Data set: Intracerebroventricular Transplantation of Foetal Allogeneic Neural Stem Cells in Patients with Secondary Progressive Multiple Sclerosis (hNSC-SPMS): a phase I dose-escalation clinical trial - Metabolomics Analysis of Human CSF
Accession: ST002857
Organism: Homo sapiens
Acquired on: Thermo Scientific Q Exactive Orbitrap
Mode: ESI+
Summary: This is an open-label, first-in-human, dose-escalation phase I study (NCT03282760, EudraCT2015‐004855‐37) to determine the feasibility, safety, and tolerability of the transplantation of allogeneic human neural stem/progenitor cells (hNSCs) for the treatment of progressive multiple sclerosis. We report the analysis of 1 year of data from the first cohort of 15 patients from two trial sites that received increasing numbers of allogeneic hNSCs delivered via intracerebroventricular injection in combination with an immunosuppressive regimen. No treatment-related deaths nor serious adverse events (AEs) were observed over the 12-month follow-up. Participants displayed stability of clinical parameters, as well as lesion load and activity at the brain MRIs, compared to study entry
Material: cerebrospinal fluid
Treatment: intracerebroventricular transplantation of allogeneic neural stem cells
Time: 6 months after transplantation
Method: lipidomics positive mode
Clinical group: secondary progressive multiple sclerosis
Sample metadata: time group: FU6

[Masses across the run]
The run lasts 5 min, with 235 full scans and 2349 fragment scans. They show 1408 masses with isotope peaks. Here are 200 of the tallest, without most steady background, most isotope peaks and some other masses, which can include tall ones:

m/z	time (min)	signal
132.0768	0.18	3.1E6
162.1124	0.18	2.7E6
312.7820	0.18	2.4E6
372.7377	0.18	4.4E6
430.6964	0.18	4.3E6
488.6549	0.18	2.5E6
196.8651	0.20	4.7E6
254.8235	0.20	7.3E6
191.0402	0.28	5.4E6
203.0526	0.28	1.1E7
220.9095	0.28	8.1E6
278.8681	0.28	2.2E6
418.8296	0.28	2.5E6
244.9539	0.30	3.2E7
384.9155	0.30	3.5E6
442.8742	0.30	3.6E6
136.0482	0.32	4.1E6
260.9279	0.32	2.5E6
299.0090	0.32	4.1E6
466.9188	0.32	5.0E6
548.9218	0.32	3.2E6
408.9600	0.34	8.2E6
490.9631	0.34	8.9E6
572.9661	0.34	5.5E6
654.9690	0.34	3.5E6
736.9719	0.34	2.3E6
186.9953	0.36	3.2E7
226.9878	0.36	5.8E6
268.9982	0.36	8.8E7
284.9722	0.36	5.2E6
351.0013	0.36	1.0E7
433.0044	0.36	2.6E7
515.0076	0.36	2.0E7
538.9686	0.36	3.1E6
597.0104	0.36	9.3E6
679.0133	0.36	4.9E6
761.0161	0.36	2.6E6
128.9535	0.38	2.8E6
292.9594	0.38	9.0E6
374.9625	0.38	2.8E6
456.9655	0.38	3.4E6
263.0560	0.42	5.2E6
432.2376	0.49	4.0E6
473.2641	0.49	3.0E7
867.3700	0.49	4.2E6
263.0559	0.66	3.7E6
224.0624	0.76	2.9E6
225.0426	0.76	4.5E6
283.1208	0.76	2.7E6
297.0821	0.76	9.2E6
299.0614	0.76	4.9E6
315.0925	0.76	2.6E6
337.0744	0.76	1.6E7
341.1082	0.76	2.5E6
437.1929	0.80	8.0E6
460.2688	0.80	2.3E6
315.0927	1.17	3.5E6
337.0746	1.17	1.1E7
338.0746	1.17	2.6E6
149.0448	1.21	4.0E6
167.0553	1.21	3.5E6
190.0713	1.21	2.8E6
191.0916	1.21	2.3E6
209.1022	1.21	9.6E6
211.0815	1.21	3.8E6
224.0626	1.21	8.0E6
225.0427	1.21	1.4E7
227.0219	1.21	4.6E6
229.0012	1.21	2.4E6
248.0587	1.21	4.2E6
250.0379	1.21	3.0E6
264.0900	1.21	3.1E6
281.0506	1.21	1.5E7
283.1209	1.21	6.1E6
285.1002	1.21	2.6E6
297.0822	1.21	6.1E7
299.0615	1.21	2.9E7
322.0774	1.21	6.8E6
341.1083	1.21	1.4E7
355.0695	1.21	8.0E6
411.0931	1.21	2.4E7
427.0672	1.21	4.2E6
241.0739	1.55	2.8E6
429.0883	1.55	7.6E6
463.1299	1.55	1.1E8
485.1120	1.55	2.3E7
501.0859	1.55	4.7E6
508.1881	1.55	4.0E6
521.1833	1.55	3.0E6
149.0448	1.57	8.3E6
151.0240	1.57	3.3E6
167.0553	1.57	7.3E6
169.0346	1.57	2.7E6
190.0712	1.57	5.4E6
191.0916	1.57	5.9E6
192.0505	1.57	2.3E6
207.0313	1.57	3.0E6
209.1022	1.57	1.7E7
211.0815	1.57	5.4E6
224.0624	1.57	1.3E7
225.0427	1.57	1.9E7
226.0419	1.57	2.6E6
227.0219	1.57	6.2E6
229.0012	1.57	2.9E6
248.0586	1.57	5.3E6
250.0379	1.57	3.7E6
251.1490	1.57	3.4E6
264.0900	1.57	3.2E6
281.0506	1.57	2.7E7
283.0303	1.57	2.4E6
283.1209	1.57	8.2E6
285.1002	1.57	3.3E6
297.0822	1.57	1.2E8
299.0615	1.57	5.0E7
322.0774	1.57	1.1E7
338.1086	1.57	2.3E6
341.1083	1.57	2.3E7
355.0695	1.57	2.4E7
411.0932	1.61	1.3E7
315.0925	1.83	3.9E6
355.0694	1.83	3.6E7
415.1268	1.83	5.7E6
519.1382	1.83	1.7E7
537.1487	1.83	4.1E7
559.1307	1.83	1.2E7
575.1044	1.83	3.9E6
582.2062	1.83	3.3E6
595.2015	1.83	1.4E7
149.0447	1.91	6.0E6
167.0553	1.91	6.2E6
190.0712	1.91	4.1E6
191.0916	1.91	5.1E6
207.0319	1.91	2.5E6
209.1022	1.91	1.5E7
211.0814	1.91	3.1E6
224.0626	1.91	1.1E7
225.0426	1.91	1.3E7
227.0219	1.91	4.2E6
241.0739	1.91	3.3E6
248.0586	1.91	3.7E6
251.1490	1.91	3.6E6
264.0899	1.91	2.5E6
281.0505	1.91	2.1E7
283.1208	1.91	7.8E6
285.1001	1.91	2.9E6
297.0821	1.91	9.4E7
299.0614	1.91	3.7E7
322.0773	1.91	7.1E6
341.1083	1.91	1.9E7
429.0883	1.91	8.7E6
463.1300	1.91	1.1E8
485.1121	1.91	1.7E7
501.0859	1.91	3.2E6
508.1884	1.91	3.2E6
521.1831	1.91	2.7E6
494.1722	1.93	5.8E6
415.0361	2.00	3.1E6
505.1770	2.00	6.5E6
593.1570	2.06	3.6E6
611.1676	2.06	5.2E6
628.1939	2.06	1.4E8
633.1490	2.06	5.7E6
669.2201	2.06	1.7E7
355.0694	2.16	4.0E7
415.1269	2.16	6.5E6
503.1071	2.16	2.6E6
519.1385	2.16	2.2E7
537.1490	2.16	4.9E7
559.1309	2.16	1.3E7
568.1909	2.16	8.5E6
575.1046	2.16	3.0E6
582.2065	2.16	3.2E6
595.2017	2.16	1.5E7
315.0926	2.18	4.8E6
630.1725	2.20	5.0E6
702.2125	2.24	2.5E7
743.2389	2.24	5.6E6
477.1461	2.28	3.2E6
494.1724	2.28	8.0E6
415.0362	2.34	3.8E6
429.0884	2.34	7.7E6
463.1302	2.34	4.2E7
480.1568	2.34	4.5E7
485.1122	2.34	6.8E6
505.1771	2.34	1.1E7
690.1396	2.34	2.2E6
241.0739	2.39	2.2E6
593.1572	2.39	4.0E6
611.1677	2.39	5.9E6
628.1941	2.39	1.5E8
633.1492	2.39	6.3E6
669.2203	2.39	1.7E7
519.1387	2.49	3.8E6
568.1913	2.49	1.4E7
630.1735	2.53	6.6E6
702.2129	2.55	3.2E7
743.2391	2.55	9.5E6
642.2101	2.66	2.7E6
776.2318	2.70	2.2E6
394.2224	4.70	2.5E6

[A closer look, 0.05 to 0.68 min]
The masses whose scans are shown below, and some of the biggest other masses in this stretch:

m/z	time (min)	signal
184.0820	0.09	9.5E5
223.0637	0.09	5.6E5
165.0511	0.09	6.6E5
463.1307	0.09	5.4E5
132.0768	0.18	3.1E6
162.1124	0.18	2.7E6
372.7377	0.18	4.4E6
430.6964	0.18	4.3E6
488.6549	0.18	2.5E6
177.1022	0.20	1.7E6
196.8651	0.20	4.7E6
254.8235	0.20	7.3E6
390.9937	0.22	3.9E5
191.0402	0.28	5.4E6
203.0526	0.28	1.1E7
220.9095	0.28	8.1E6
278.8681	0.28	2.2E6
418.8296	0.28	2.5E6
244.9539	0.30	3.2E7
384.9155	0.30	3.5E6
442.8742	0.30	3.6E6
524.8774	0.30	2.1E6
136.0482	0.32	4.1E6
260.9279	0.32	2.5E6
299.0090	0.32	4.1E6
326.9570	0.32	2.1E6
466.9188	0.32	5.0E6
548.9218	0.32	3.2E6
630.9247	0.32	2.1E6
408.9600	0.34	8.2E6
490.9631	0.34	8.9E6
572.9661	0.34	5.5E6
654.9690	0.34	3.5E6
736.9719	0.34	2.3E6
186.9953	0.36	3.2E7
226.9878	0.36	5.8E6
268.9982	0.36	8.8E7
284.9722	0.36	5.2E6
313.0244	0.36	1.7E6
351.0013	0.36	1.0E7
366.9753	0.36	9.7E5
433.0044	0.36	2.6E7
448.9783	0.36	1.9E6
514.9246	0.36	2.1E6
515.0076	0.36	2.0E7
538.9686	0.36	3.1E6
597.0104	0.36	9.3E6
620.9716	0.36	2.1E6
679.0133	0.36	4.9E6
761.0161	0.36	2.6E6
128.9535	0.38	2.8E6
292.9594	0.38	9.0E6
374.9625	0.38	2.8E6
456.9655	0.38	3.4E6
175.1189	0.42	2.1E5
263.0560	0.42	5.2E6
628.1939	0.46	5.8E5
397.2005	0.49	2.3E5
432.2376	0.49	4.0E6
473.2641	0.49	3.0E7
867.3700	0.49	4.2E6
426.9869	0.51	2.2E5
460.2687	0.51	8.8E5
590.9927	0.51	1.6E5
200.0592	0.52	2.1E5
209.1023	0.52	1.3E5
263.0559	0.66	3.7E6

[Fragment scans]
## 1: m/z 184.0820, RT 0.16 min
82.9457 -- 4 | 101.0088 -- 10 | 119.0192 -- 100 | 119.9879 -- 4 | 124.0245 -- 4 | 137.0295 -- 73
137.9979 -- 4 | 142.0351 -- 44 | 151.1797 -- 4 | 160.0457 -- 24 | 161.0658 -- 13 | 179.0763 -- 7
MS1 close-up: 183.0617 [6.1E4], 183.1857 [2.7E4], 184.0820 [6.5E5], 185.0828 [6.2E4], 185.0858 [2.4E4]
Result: Reads as magnesium adduct ion (MgC7H14NO3+).

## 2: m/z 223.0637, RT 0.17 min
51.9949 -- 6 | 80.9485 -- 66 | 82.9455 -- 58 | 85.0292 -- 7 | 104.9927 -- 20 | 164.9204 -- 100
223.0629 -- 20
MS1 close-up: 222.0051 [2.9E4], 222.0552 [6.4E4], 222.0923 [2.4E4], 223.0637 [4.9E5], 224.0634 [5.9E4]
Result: Reads as inorganic or metal-containing ion.

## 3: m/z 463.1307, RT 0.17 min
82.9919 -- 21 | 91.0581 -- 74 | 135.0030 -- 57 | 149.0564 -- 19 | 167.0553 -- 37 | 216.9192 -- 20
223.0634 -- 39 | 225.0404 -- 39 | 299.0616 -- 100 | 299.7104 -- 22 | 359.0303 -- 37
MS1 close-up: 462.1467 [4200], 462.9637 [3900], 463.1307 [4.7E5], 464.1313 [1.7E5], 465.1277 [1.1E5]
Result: Reads as siloxane background ion.

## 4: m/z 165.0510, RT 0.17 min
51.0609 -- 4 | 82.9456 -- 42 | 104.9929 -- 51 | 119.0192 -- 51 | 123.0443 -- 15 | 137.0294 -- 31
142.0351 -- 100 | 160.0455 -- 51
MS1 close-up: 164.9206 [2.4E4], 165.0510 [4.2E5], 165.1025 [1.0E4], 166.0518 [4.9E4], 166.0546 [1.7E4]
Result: Reads as magnesium adduct ion (MgC6H9N2O2+).

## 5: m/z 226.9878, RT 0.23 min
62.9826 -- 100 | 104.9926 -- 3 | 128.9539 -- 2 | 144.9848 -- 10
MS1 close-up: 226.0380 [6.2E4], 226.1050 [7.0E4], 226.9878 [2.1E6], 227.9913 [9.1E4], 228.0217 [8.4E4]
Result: Reads as salt cluster ion (C4H7O5Na4+).

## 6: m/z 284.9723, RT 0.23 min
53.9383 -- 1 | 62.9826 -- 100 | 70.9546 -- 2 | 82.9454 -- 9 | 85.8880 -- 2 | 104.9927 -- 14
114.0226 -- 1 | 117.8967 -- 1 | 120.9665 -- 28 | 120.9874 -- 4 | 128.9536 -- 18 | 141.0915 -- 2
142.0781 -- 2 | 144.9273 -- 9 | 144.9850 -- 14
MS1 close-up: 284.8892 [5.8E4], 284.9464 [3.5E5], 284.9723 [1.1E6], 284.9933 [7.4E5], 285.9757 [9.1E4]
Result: Reads as inorganic or metal-containing ion. The spectrum may be mixed.

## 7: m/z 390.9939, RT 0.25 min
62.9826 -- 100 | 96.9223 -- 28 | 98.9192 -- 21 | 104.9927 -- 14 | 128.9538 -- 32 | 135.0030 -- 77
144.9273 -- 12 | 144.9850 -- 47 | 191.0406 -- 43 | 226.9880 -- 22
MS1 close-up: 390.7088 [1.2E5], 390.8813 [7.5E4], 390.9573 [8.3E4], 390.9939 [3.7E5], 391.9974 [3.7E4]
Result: Reads as inorganic or metal-containing ion. The spectrum may be mixed.

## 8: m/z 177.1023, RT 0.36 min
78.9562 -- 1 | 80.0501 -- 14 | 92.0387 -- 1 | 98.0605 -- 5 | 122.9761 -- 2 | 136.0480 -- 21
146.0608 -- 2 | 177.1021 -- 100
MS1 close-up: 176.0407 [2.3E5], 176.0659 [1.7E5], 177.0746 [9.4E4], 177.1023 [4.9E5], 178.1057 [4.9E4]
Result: Best structure, with high confidence: cotinine, CN1C(=O)CCC1c1cccnc1 (C10H12N2O, [M+H]+).

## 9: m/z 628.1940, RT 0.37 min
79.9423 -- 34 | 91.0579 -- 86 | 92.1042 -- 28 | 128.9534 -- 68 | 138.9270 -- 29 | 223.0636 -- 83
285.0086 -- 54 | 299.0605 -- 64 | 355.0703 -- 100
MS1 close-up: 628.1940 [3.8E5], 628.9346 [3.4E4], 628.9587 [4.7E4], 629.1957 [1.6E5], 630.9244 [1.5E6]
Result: Reads as siloxane background ion.

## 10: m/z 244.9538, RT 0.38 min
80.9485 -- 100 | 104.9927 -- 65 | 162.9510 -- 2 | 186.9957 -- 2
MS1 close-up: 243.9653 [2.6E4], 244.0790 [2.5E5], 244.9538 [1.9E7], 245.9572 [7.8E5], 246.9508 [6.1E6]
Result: Reads as inorganic or metal-containing ion.

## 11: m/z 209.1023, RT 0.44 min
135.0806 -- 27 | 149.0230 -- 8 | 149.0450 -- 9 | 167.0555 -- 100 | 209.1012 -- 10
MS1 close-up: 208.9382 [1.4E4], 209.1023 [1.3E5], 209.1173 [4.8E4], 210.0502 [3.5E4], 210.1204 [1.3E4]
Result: Best ion formula, uncertain: C8H17O6+.
Structure candidates for C8H16O6 [M+H]+, most likely first: propan-2-yl (2S,3R,4R)-2,3,4,5-tetrahydroxypentanoate, CC(C)OC(=O)C(O)C(O)C(O)CO: 0.19; something else: 0.81
Peak formulas, by exact mass: 149.0450: C5H9O5+ loss of C3H8O; 167.0555: C5H11O6+ loss of C3H6; 209.1012: C8H17O6+ (precursor)

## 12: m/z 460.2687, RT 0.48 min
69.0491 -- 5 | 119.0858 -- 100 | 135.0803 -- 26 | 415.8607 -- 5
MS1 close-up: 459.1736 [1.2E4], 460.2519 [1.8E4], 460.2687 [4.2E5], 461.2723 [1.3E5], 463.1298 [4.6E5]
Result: Best ion formula, uncertain: C26H38NO6+. This scan alone may not settle the call.
Peak formulas, by exact mass: 119.0858: C9H11+; 135.0803: C9H11O+

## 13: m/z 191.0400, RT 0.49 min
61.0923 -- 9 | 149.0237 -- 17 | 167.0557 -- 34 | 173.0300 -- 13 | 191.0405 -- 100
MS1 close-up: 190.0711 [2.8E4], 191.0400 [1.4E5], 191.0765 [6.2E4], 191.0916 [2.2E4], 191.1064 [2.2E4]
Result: Reads as siloxane background ion.

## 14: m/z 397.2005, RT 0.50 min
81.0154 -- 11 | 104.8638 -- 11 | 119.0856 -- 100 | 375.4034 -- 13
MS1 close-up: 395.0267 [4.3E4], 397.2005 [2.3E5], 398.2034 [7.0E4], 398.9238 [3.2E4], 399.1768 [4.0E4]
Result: Best ion formula, uncertain: C24H29O5+.
Peak formulas, by exact mass: 119.0856: C9H11+

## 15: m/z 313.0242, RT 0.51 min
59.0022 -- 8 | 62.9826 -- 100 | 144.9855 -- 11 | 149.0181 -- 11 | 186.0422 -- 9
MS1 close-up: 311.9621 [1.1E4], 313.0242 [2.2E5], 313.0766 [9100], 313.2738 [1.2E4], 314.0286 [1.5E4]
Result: Reads as inorganic or metal-containing ion.

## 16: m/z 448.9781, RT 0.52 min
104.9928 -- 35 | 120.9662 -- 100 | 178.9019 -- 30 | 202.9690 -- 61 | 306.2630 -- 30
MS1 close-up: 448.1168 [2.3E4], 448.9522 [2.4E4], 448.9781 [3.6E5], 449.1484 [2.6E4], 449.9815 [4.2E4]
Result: Reads as inorganic or metal-containing ion.

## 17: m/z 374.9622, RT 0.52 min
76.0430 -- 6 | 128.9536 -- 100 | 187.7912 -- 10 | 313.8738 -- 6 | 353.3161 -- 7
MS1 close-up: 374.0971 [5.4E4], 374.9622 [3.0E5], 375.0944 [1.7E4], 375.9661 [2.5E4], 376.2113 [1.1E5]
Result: Reads as inorganic or metal-containing ion.

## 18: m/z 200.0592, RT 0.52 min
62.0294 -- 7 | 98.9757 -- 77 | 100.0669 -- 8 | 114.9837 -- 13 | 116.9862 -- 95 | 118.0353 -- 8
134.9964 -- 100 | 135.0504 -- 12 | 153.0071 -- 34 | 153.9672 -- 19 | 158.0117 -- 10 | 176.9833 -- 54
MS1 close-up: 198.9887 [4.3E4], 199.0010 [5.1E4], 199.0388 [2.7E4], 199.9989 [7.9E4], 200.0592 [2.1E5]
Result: Reads as calcium adduct ion (CaC8H13N2Na+).

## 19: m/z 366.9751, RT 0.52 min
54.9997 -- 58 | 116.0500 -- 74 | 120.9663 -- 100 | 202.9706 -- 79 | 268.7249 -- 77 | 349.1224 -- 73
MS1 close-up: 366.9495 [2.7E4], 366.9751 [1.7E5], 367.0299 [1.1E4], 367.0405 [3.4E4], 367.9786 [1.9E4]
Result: Reads as inorganic or metal-containing ion. This scan alone may not settle the call.

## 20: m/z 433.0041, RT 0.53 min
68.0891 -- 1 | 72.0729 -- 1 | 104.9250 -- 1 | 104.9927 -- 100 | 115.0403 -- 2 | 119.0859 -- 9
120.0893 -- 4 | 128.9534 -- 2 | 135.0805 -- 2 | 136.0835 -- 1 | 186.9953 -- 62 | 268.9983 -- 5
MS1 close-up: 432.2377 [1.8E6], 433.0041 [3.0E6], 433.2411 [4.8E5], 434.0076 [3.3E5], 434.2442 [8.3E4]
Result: Reads as salt cluster ion (C10H15O10Na6+).

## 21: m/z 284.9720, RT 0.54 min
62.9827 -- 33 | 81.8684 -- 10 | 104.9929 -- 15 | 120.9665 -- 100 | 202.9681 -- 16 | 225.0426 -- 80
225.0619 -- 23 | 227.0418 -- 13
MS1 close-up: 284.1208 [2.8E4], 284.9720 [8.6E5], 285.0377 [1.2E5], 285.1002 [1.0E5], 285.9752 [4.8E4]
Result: Reads as salt cluster ion (C4H9O8PNa3+).

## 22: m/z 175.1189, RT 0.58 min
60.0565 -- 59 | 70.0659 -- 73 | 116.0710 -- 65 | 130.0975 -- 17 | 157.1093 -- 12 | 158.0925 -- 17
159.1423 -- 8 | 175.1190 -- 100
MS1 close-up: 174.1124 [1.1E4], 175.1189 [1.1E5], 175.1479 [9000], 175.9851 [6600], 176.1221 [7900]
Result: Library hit: Arginine; C6H14N4O2; [M+H]+; N=C(N)NCCCC(N)C(=O)O.
Peak formulas, by exact mass: 70.0659: C4H8N+; 116.0710: C5H10NO2+ from *CCCC(N)C(=O)O; 130.0975: C5H12N3O+ loss of CH3NO; 157.1093: C6H13N4O+ loss of H2O; 158.0925: C6H12N3O2+ loss of NH3; 175.1190: C6H15N4O2+ (precursor)

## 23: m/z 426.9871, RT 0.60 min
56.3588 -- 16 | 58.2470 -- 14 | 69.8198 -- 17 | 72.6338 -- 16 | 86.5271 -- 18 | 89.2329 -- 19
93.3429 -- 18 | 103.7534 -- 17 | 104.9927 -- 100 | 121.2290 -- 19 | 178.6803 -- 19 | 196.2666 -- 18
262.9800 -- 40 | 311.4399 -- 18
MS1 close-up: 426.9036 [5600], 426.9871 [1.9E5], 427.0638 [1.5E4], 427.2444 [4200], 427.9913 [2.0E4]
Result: Reads as inorganic or metal-containing ion. This scan alone may not settle the call.

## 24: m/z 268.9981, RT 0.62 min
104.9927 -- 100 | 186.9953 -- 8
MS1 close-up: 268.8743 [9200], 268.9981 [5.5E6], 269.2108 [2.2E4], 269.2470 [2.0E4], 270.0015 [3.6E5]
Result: Reads as salt cluster ion (C6H9O6Na4+).

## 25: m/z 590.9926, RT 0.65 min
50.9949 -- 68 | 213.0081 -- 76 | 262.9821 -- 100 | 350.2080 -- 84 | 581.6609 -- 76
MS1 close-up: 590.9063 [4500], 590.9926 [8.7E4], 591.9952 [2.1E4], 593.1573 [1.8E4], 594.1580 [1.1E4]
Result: Reads as inorganic or metal-containing ion. This scan alone may not settle the call.

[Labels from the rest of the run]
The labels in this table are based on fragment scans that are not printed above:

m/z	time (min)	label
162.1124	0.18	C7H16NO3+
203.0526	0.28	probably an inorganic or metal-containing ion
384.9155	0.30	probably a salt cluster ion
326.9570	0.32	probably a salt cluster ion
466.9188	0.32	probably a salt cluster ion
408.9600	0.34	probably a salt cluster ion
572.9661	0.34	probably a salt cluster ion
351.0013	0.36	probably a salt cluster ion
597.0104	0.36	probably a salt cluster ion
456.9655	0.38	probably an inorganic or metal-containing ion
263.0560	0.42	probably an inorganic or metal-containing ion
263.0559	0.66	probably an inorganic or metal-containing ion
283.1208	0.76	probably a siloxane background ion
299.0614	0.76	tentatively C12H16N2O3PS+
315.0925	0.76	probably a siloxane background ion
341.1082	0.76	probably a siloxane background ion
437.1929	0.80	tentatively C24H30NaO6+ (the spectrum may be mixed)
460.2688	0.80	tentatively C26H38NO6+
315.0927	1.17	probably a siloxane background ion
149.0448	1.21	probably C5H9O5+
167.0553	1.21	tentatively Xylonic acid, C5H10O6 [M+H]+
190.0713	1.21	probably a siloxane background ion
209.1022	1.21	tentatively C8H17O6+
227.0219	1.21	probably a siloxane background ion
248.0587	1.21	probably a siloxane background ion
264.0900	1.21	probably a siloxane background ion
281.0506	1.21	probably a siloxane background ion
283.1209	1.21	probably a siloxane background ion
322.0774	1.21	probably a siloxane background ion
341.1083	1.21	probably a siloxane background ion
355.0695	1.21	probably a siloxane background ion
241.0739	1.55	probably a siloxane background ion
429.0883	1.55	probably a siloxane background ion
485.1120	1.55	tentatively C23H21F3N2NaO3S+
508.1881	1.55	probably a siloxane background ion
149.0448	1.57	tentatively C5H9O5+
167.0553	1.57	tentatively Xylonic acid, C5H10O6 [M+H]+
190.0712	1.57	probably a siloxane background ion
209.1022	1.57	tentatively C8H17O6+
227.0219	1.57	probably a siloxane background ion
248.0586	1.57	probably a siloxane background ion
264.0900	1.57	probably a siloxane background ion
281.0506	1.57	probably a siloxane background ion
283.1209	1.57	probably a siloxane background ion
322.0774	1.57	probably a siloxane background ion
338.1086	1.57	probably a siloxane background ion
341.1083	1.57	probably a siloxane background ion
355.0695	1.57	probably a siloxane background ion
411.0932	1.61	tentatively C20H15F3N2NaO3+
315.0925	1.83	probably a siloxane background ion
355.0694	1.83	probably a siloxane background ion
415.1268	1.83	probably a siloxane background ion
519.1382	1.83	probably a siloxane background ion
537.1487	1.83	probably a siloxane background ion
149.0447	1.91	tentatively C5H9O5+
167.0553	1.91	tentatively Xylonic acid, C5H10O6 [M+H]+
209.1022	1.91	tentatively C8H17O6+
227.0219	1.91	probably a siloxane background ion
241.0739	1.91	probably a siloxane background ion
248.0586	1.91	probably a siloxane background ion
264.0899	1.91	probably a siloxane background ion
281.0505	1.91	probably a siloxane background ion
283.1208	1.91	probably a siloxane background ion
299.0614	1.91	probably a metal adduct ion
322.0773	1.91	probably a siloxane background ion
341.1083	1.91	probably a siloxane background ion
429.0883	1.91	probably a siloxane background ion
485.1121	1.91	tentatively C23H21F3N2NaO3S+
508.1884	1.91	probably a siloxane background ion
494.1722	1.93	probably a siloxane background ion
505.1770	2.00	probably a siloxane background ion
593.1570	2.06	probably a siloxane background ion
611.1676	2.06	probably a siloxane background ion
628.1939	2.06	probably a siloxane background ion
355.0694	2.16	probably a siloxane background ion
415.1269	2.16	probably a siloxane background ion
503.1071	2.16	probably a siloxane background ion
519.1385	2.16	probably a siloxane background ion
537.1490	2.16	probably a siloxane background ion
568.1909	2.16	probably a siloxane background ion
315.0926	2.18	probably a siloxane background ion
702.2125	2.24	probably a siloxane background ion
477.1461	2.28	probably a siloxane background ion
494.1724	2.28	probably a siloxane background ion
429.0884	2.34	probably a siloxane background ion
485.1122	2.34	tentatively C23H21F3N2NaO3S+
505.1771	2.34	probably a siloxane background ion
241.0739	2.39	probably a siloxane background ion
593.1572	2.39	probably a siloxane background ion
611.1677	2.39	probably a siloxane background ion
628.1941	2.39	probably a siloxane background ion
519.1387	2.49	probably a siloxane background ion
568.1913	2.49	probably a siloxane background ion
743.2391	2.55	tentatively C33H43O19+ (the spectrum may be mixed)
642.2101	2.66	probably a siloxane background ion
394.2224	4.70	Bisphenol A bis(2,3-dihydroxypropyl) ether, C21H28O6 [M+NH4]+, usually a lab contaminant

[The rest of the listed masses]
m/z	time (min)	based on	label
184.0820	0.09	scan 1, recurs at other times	probably a magnesium adduct ion (perhaps background, or a peak's tail)
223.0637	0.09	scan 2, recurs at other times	probably an inorganic or metal-containing ion (perhaps background, or a peak's tail)
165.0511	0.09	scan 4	probably a magnesium adduct ion
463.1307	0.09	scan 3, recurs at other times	probably a siloxane background ion (perhaps background, or a peak's tail)
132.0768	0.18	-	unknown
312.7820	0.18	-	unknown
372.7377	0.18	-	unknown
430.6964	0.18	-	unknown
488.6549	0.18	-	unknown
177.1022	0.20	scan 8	likely cotinine, C10H12N2O [M+H]+
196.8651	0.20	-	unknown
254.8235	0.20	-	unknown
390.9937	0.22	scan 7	probably an inorganic or metal-containing ion
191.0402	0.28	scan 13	probably a siloxane background ion
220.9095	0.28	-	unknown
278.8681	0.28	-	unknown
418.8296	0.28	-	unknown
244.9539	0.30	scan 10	probably an inorganic or metal-containing ion
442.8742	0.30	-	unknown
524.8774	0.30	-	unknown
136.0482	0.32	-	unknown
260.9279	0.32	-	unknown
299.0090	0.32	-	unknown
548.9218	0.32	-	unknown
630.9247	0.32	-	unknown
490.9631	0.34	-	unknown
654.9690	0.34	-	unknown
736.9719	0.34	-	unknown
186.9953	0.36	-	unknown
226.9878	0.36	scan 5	probably a salt cluster ion
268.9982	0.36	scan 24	probably a salt cluster ion
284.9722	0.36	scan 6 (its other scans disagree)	probably an inorganic or metal-containing ion
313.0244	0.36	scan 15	probably an inorganic or metal-containing ion
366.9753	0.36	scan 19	probably an inorganic or metal-containing ion
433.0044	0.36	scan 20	probably a salt cluster ion
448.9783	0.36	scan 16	probably an inorganic or metal-containing ion
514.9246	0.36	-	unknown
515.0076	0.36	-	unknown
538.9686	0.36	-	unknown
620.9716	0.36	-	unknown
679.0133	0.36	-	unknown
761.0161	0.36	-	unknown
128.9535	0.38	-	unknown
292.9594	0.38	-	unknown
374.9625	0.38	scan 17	probably an inorganic or metal-containing ion
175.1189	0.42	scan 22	putatively Arginine, C6H14N4O2 [M+H]+
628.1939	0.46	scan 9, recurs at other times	probably a siloxane background ion (perhaps background, or a peak's tail)
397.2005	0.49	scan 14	tentatively C24H29O5+
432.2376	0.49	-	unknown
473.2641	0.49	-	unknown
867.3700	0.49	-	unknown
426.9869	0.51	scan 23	probably an inorganic or metal-containing ion
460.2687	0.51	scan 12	tentatively C26H38NO6+
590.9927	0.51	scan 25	probably an inorganic or metal-containing ion
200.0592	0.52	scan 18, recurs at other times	probably a calcium adduct ion (perhaps background, or a peak's tail)
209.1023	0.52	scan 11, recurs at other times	tentatively C8H17O6+ (perhaps background, or a peak's tail)
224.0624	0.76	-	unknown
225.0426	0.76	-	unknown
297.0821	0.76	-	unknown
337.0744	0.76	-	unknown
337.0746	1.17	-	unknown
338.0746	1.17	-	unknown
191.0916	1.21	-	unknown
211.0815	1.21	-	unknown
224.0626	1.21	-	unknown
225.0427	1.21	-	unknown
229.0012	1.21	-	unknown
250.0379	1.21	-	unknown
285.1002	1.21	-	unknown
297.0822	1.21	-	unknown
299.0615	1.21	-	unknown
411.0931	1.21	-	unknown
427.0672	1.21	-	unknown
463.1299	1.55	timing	probably [M+H]+ of the molecule that gives 485.1120 (tentatively C23H21F3N2O3S)
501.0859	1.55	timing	probably [M+K]+ of the molecule that gives 485.1120 (tentatively C23H21F3N2O3S)
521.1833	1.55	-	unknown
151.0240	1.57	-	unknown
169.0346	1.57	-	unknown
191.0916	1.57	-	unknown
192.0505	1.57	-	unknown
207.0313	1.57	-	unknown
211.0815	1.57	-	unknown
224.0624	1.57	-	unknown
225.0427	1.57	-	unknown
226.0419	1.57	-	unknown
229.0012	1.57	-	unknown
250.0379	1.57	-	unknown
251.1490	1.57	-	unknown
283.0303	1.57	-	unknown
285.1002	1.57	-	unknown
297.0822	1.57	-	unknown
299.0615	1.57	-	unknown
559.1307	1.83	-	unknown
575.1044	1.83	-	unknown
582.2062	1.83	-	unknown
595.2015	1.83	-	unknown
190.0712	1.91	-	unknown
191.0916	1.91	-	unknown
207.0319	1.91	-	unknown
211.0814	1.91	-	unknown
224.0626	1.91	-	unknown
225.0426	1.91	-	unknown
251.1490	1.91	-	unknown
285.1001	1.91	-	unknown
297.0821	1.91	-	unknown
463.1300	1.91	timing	probably [M+H]+ of the molecule that gives 485.1121 (tentatively C23H21F3N2O3S)
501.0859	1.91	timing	probably [M+K]+ of the molecule that gives 485.1121 (tentatively C23H21F3N2O3S)
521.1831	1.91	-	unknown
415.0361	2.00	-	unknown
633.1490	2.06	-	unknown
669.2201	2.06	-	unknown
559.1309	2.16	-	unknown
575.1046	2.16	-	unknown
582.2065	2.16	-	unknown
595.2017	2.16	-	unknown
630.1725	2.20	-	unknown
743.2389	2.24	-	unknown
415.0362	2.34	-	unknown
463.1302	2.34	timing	probably [M+H]+ of the molecule that gives 485.1122 (tentatively C23H21F3N2O3S)
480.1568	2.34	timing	probably [M+NH4]+ of the molecule that gives 485.1122 (tentatively C23H21F3N2O3S)
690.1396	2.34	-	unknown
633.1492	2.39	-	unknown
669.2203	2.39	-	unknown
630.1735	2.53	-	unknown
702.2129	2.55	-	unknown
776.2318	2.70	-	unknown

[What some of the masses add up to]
- At 1.55 min, 3 masses probably come from one molecule, C23H21F3N2O3S: 485.1120 [M+Na]+, 463.1299 [M+H]+ and 501.0859 [M+K]+.
- At 1.91 min, 3 masses probably come from one molecule, C23H21F3N2O3S: 485.1121 [M+Na]+, 463.1300 [M+H]+ and 501.0859 [M+K]+.
- At 2.34 min, 3 masses probably come from one molecule, C23H21F3N2O3S: 485.1122 [M+Na]+, 463.1302 [M+H]+ and 480.1568 [M+NH4]+.